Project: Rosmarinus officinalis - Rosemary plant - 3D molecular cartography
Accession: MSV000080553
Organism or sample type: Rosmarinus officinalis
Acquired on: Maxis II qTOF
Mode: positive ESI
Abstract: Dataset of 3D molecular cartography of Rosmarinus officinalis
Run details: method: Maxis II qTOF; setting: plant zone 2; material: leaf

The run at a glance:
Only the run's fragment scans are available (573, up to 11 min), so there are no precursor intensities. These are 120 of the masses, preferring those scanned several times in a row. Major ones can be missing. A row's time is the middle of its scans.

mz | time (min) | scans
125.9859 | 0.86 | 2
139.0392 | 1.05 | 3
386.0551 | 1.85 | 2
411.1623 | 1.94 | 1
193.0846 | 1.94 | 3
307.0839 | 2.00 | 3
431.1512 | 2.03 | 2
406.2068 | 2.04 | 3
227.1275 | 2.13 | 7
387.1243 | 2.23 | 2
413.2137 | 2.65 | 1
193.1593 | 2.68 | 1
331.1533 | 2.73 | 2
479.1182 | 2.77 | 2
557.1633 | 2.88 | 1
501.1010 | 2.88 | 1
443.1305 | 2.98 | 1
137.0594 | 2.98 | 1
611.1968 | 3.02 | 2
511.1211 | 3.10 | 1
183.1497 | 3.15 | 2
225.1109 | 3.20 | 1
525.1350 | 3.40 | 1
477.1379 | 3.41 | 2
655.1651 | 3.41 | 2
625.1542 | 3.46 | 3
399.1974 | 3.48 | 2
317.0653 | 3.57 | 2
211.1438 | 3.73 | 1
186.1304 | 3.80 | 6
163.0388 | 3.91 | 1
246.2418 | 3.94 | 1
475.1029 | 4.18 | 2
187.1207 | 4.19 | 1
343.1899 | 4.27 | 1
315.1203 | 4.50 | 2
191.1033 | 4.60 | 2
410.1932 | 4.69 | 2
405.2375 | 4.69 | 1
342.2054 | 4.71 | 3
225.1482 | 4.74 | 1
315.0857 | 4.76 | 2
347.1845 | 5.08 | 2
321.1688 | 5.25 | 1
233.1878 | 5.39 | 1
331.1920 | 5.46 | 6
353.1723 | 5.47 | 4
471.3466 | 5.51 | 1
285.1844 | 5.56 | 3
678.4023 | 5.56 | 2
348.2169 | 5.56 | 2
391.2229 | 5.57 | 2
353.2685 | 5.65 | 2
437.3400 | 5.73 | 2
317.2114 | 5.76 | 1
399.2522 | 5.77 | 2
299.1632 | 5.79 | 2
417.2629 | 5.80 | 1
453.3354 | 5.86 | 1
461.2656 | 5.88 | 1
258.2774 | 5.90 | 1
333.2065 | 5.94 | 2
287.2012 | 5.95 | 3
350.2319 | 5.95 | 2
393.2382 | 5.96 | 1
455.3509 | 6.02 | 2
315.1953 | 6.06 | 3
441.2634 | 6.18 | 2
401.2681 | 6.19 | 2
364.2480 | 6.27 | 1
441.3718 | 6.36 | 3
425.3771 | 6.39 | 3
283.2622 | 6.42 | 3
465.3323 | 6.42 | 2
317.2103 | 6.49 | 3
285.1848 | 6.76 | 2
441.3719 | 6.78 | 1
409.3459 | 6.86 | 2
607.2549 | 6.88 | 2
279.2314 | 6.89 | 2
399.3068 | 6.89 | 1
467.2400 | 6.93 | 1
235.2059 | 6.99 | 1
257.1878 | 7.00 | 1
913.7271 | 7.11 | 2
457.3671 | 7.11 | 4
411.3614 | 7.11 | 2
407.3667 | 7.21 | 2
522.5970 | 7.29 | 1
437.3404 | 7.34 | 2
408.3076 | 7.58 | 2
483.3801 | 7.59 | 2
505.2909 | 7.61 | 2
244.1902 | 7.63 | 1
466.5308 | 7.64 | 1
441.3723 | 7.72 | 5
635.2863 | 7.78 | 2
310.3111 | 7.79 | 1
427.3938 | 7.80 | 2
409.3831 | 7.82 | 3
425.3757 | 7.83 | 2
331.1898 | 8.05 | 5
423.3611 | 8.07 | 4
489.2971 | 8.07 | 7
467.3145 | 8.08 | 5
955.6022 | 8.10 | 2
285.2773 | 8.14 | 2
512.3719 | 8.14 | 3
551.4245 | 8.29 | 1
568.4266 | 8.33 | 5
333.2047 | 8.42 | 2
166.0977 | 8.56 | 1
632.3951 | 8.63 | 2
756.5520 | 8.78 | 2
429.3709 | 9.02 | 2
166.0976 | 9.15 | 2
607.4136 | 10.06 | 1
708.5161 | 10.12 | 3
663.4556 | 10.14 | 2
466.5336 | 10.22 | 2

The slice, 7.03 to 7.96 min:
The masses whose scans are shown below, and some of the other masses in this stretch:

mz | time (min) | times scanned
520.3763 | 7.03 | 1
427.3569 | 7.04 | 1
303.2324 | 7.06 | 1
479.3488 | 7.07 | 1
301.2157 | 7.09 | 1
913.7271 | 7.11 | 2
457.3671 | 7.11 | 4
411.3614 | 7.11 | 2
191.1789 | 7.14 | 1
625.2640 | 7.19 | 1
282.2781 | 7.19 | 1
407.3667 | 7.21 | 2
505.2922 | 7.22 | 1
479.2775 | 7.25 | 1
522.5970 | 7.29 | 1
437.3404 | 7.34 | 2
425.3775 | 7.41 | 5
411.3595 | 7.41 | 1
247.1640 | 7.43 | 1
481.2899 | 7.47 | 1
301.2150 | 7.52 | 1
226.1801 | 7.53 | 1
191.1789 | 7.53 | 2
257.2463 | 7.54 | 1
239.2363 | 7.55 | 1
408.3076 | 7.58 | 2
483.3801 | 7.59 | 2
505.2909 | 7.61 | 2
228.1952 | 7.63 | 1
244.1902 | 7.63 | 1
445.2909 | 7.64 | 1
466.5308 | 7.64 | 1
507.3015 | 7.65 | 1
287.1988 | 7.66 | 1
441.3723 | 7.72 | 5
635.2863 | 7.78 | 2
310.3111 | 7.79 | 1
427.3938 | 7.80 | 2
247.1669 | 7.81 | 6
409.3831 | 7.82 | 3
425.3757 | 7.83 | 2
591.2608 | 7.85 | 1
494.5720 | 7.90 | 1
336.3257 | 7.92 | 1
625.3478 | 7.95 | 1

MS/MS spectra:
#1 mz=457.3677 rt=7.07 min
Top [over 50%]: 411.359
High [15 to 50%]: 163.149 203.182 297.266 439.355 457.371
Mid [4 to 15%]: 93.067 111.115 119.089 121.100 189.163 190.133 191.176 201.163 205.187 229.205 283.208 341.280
Ion formula C30H49O3+; adduct and structure open. Likely class: Prenol lipids.
Candidates for C30H48O3 [M+H]+, with the chance of each: 0.15 Betulinic Acid, C=C(C)C1CCC2(C(=O)O)CCC3(C)C(CCC4C5(C)CCC(O)C(C)(C)C5CCC43C)C12 | 0.04 Ursolic acid, CC1CCC2(C(=O)O)CCC3(C)C(=CCC4C5(C)CCC(O)C(C)(C)C5CCC43C)C2C1C | 0.81 other

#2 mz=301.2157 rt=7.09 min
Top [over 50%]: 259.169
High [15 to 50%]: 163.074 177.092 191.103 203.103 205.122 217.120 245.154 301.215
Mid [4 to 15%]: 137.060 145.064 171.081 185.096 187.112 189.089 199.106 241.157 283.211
Precursor loses C3H6 to 259.169, C4H8 to 245.154. Fragments: 259.169 C17H23O2+, 205.122 C13H17O2+. C20H29O2+; most likely C20H28O2 as [M+H]+. No structure assigned. Likely class: Prenol lipids.
Candidates for C20H28O2 [M+H]+, with the chance of each: 0.18 Sugiol, CC(C)c1cc2c(cc1O)C1(C)CCCC(C)(C)C1CC2=O | 0.09 CC(C)c1cc2c(cc1O)C(=O)CC1C(C)(C)CCCC21C | 0.08 CC(C)C1=C2CCC3C(C)(C)CCCC3(C)C2=CC(=O)C1=O | 0.07 Buddlejone, CC(C)C1=CC=C2C(=C(O)CC3C(C)(C)CCCC23C)C1=O | 0.58 other

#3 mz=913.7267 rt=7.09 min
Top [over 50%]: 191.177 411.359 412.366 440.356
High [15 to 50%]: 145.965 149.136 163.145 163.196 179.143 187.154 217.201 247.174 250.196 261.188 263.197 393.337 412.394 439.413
Best ion formula, uncertain: C60H97O6+. This scan alone may not settle the call.

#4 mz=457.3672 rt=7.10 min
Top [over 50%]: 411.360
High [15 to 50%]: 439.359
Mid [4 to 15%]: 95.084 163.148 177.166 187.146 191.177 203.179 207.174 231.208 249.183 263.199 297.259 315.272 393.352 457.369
Assigned product ions: 439.359 C30H47O2+, 411.360 C29H47O+, 203.179 C15H23+. C30H49O3+; most likely C30H48O3 as [M+H]+. No structure assigned. Likely class: Prenol lipids.
Candidates for C30H48O3 [M+H]+, with the chance of each: 0.14 Ursolic acid, CC1CCC2(C(=O)O)CCC3(C)C(=CCC4C5(C)CCC(O)C(C)(C)C5CCC43C)C2C1C | 0.11 CC(C)C1CCC2(C(=O)O)CCC3(C)C(CCC4C5(C)CCC(=O)C(C)(C)C5CCC43C)C12 | 0.08 Oleanolic acid, CC1(C)CCC2(C(=O)O)CCC3(C)C(=CCC4C5(C)CCC(O)C(C)(C)C5CCC43C)C2C1 | 0.04 Bacosine, C=C(C)C1CCC2(C)CCC3(C(=O)O)C(CCC4C5(C)CCC(O)C(C)(C)C5CCC43C)C12 | 0.04 28-oxoallobetulin, CC1(C)CCC23CCC4(C)C(CCC5C6(C)CCC(O)C(C)(C)C6CCC54C)C2C1OC3=O | 0.59 other

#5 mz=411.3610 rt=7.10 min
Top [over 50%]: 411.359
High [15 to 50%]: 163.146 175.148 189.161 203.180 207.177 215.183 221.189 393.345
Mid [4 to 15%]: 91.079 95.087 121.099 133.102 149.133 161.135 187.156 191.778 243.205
Fragments: 221.189 C15H25O+, 203.180 C15H23+, 175.148 C13H19+, 149.133 C11H17+. Best ion formula, uncertain: C29H47O+.

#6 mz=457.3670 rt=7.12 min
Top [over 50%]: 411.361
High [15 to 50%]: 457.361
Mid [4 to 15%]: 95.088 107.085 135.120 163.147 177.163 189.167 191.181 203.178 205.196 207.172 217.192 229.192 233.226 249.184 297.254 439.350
C30H49O3+; most likely C30H48O3 as [M+H]+. No structure assigned.
Candidates for C30H48O3 [M+H]+, with the chance of each: 0.14 Ursolic acid, CC1CCC2(C(=O)O)CCC3(C)C(=CCC4C5(C)CCC(O)C(C)(C)C5CCC43C)C2C1C | 0.11 CC(C)C1CCC2(C(=O)O)CCC3(C)C(CCC4C5(C)CCC(=O)C(C)(C)C5CCC43C)C12 | 0.08 Oleanolic acid, CC1(C)CCC2(C(=O)O)CCC3(C)C(=CCC4C5(C)CCC(O)C(C)(C)C5CCC43C)C2C1 | 0.04 Bacosine, C=C(C)C1CCC2(C)CCC3(C(=O)O)C(CCC4C5(C)CCC(O)C(C)(C)C5CCC43C)C12 | 0.04 28-oxoallobetulin, CC1(C)CCC23CCC4(C)C(CCC5C6(C)CCC(O)C(C)(C)C6CCC54C)C2C1OC3=O | 0.59 other

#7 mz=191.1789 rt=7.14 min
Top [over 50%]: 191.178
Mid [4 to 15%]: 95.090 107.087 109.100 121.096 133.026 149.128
Ion formula C14H23+; adduct and structure open. This scan alone may not settle the call.

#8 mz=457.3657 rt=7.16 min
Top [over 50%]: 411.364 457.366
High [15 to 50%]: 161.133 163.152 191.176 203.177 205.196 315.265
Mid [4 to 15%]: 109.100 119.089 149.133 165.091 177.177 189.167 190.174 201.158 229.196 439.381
Peaks explained: 411.364 C29H47O+, 203.177 C15H23+. Ion formula C30H49O3+; adduct and structure open.

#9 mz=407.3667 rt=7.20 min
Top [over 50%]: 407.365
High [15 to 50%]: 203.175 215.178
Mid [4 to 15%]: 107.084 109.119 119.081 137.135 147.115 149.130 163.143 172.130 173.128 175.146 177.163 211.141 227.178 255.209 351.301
Best ion formula, uncertain: C30H47+. This scan alone may not settle the call.

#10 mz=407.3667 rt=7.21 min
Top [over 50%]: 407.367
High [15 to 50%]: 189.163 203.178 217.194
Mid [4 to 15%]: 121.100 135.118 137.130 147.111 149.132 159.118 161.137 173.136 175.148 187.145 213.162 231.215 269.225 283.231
Ion formula C30H47+; adduct and structure open.

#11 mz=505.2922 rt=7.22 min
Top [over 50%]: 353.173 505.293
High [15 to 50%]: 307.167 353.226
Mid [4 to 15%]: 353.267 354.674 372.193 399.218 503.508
Candidate ion formulas, none certain: C32H41O5+, score 0.18.

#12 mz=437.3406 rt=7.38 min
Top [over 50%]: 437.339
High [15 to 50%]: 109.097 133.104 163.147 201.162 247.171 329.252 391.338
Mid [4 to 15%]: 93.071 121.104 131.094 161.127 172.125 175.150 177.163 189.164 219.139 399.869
Best ion formula, uncertain: C30H45O2+.

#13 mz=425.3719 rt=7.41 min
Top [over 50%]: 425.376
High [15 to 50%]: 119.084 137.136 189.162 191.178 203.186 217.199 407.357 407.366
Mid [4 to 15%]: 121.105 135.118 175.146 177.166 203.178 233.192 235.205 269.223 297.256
Unknown.

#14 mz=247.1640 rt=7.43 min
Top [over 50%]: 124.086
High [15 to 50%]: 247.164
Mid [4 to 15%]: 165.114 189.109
Best ion formula, uncertain: C12H19N6+. This scan alone may not settle the call.

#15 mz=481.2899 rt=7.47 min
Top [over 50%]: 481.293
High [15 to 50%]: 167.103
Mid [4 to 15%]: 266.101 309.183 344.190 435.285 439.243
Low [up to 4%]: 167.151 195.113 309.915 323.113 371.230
Precursor loses C3H6 to 439.243, CH2O2 to 435.285.

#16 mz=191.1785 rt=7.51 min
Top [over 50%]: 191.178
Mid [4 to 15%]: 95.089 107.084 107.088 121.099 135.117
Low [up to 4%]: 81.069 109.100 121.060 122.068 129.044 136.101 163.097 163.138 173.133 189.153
Ion formula C14H23+; adduct and structure open. This scan alone may not settle the call.

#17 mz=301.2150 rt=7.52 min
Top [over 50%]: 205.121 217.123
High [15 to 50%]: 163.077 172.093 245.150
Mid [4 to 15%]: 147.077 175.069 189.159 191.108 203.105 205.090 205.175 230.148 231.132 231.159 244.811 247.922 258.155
Precursor loses C4H8 to 245.150. Candidate ion formulas, none certain: C20H29O2+, score 0.25.

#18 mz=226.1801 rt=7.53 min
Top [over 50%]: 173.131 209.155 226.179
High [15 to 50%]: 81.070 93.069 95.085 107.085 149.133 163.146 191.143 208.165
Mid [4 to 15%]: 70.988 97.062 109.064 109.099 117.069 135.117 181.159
Peaks explained: 209.155 C13H21O2+, 191.143 C13H19O+, 173.131 C13H17+, 107.085 C8H11+. Ion formula C13H24NO2+; adduct and structure open.

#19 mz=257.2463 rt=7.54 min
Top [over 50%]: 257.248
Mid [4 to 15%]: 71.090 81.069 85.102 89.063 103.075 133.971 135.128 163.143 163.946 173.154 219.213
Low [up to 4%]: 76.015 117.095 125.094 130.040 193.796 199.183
Best ion formula, uncertain: C16H33O2+.

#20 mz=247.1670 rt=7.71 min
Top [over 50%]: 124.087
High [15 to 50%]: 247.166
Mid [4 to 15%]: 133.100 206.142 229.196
Ion formula C12H19N6+; adduct and structure open. This scan alone may not settle the call.

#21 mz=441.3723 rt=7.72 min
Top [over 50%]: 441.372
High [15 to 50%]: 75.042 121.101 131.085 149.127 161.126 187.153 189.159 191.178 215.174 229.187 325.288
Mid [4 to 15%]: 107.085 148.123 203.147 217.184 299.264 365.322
Fragment formulas: 325.288 C24H37+, 191.178 C14H23+. Best ion formula, uncertain: C30H49O2+.

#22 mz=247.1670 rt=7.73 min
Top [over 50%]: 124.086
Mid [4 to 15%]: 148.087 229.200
Ion formula C12H19N6+; adduct and structure open. This scan alone may not settle the call.

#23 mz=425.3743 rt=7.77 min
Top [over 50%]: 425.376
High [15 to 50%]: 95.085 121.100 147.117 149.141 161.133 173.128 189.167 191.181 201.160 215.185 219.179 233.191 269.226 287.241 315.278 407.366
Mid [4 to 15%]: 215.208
Assigned product ions: 407.366 C30H47+, 269.226 C20H29+, 233.191 C16H25O+, 95.085 C7H11+. Best ion formula, uncertain: C30H49O+.

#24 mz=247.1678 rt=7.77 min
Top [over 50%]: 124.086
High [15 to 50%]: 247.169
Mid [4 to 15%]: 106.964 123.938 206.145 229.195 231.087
Ion formula C12H19N6+; adduct and structure open. This scan alone may not settle the call.

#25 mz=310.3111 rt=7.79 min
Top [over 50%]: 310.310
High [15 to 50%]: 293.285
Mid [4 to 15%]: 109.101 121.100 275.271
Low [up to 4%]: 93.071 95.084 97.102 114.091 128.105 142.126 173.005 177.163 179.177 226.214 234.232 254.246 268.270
Precursor loses NH3 to 293.285, C4H8 to 254.246. Best ion formula, uncertain: C20H40NO+.

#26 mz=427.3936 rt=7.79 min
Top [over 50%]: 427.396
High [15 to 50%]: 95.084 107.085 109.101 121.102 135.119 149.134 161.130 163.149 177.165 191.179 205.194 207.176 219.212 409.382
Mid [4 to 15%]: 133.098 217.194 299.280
Ion formula C30H51O+; adduct and structure open.
Candidates for C30H50O [M+H]+, with the chance of each: 0.15 13(18)-Oleanen-3-ol, CC1(C)CCC2(C)CCC3(C)C(=C2C1)CCC1C2(C)CCC(O)C(C)(C)C2CCC13C | 0.03 3-Epilupeol, C=C(C)C1CCC2(C)CCC3(C)C(CCC4C5(C)CCC(O)C(C)(C)C5CCC43C)C12 | 0.82 other

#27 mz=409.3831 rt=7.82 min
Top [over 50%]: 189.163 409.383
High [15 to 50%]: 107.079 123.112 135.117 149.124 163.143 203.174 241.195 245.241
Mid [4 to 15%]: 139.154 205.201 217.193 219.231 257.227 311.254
Ion formula C30H49+; adduct and structure open. This scan alone may not settle the call.

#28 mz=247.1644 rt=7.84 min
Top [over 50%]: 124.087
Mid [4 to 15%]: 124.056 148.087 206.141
Best ion formula, uncertain: C12H19N6+. This scan alone may not settle the call.

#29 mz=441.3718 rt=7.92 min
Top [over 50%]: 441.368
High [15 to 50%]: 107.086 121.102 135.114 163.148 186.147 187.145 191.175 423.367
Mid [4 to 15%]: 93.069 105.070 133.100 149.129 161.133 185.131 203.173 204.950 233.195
Ion formula C30H49O2+; adduct and structure open.

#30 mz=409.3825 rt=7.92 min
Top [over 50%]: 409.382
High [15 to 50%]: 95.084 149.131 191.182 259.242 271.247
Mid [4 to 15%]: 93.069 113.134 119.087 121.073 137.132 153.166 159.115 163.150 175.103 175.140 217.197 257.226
Fragment formulas: 259.242 C19H31+, 149.131 C11H17+. Best ion formula, uncertain: C30H49+.

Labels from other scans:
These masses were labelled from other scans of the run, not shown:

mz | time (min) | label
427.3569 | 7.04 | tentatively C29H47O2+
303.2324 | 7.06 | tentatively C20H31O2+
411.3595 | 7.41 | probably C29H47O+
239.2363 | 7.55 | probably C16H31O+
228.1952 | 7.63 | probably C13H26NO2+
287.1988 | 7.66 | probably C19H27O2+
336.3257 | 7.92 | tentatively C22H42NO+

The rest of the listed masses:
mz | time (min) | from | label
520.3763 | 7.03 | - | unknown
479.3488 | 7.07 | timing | probably [M+Na]+ of the molecule that gives 457.3671 (C30H48O3)
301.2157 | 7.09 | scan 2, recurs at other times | probably C20H28O2 [M+H]+ (perhaps background, or a peak's tail)
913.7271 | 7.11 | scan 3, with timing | probably [2M+H]+ of the molecule that gives 457.3671 (C30H48O3)
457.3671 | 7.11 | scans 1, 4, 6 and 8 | probably C30H48O3 [M+H]+
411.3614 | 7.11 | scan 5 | tentatively C29H47O+
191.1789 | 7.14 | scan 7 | probably C14H23+
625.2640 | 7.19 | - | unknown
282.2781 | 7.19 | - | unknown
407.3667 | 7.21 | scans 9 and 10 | tentatively C30H47+
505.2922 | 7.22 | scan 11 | unknown
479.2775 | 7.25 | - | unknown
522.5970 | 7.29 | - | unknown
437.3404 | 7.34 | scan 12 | tentatively C30H45O2+
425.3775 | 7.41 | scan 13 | unknown
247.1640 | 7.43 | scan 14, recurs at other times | tentatively C12H19N6+ (perhaps background, or a peak's tail)
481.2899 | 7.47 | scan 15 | unknown
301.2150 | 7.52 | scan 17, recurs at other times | unknown (perhaps background, or a peak's tail)
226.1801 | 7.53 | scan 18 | C13H24NO2+
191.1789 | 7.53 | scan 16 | probably C14H23+
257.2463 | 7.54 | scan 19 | tentatively C16H33O2+
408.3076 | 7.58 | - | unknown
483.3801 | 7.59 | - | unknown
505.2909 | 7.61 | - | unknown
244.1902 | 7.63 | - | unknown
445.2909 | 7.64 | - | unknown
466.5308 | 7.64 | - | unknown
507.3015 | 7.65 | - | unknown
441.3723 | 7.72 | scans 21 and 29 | tentatively C30H49O2+
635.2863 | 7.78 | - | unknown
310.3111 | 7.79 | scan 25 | tentatively C20H40NO+
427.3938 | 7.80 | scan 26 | C30H51O+
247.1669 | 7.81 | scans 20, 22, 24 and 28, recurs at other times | probably C12H19N6+ (perhaps background, or a peak's tail)
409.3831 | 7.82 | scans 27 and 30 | probably C30H49+
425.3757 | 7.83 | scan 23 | tentatively C30H49O+
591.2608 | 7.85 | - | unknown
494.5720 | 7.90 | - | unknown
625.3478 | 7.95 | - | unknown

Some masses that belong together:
- At 7.11 min, 3 masses probably come from one molecule, C30H48O3: 457.3671 [M+H]+, 479.3488 [M+Na]+ and 913.7271 [2M+H]+.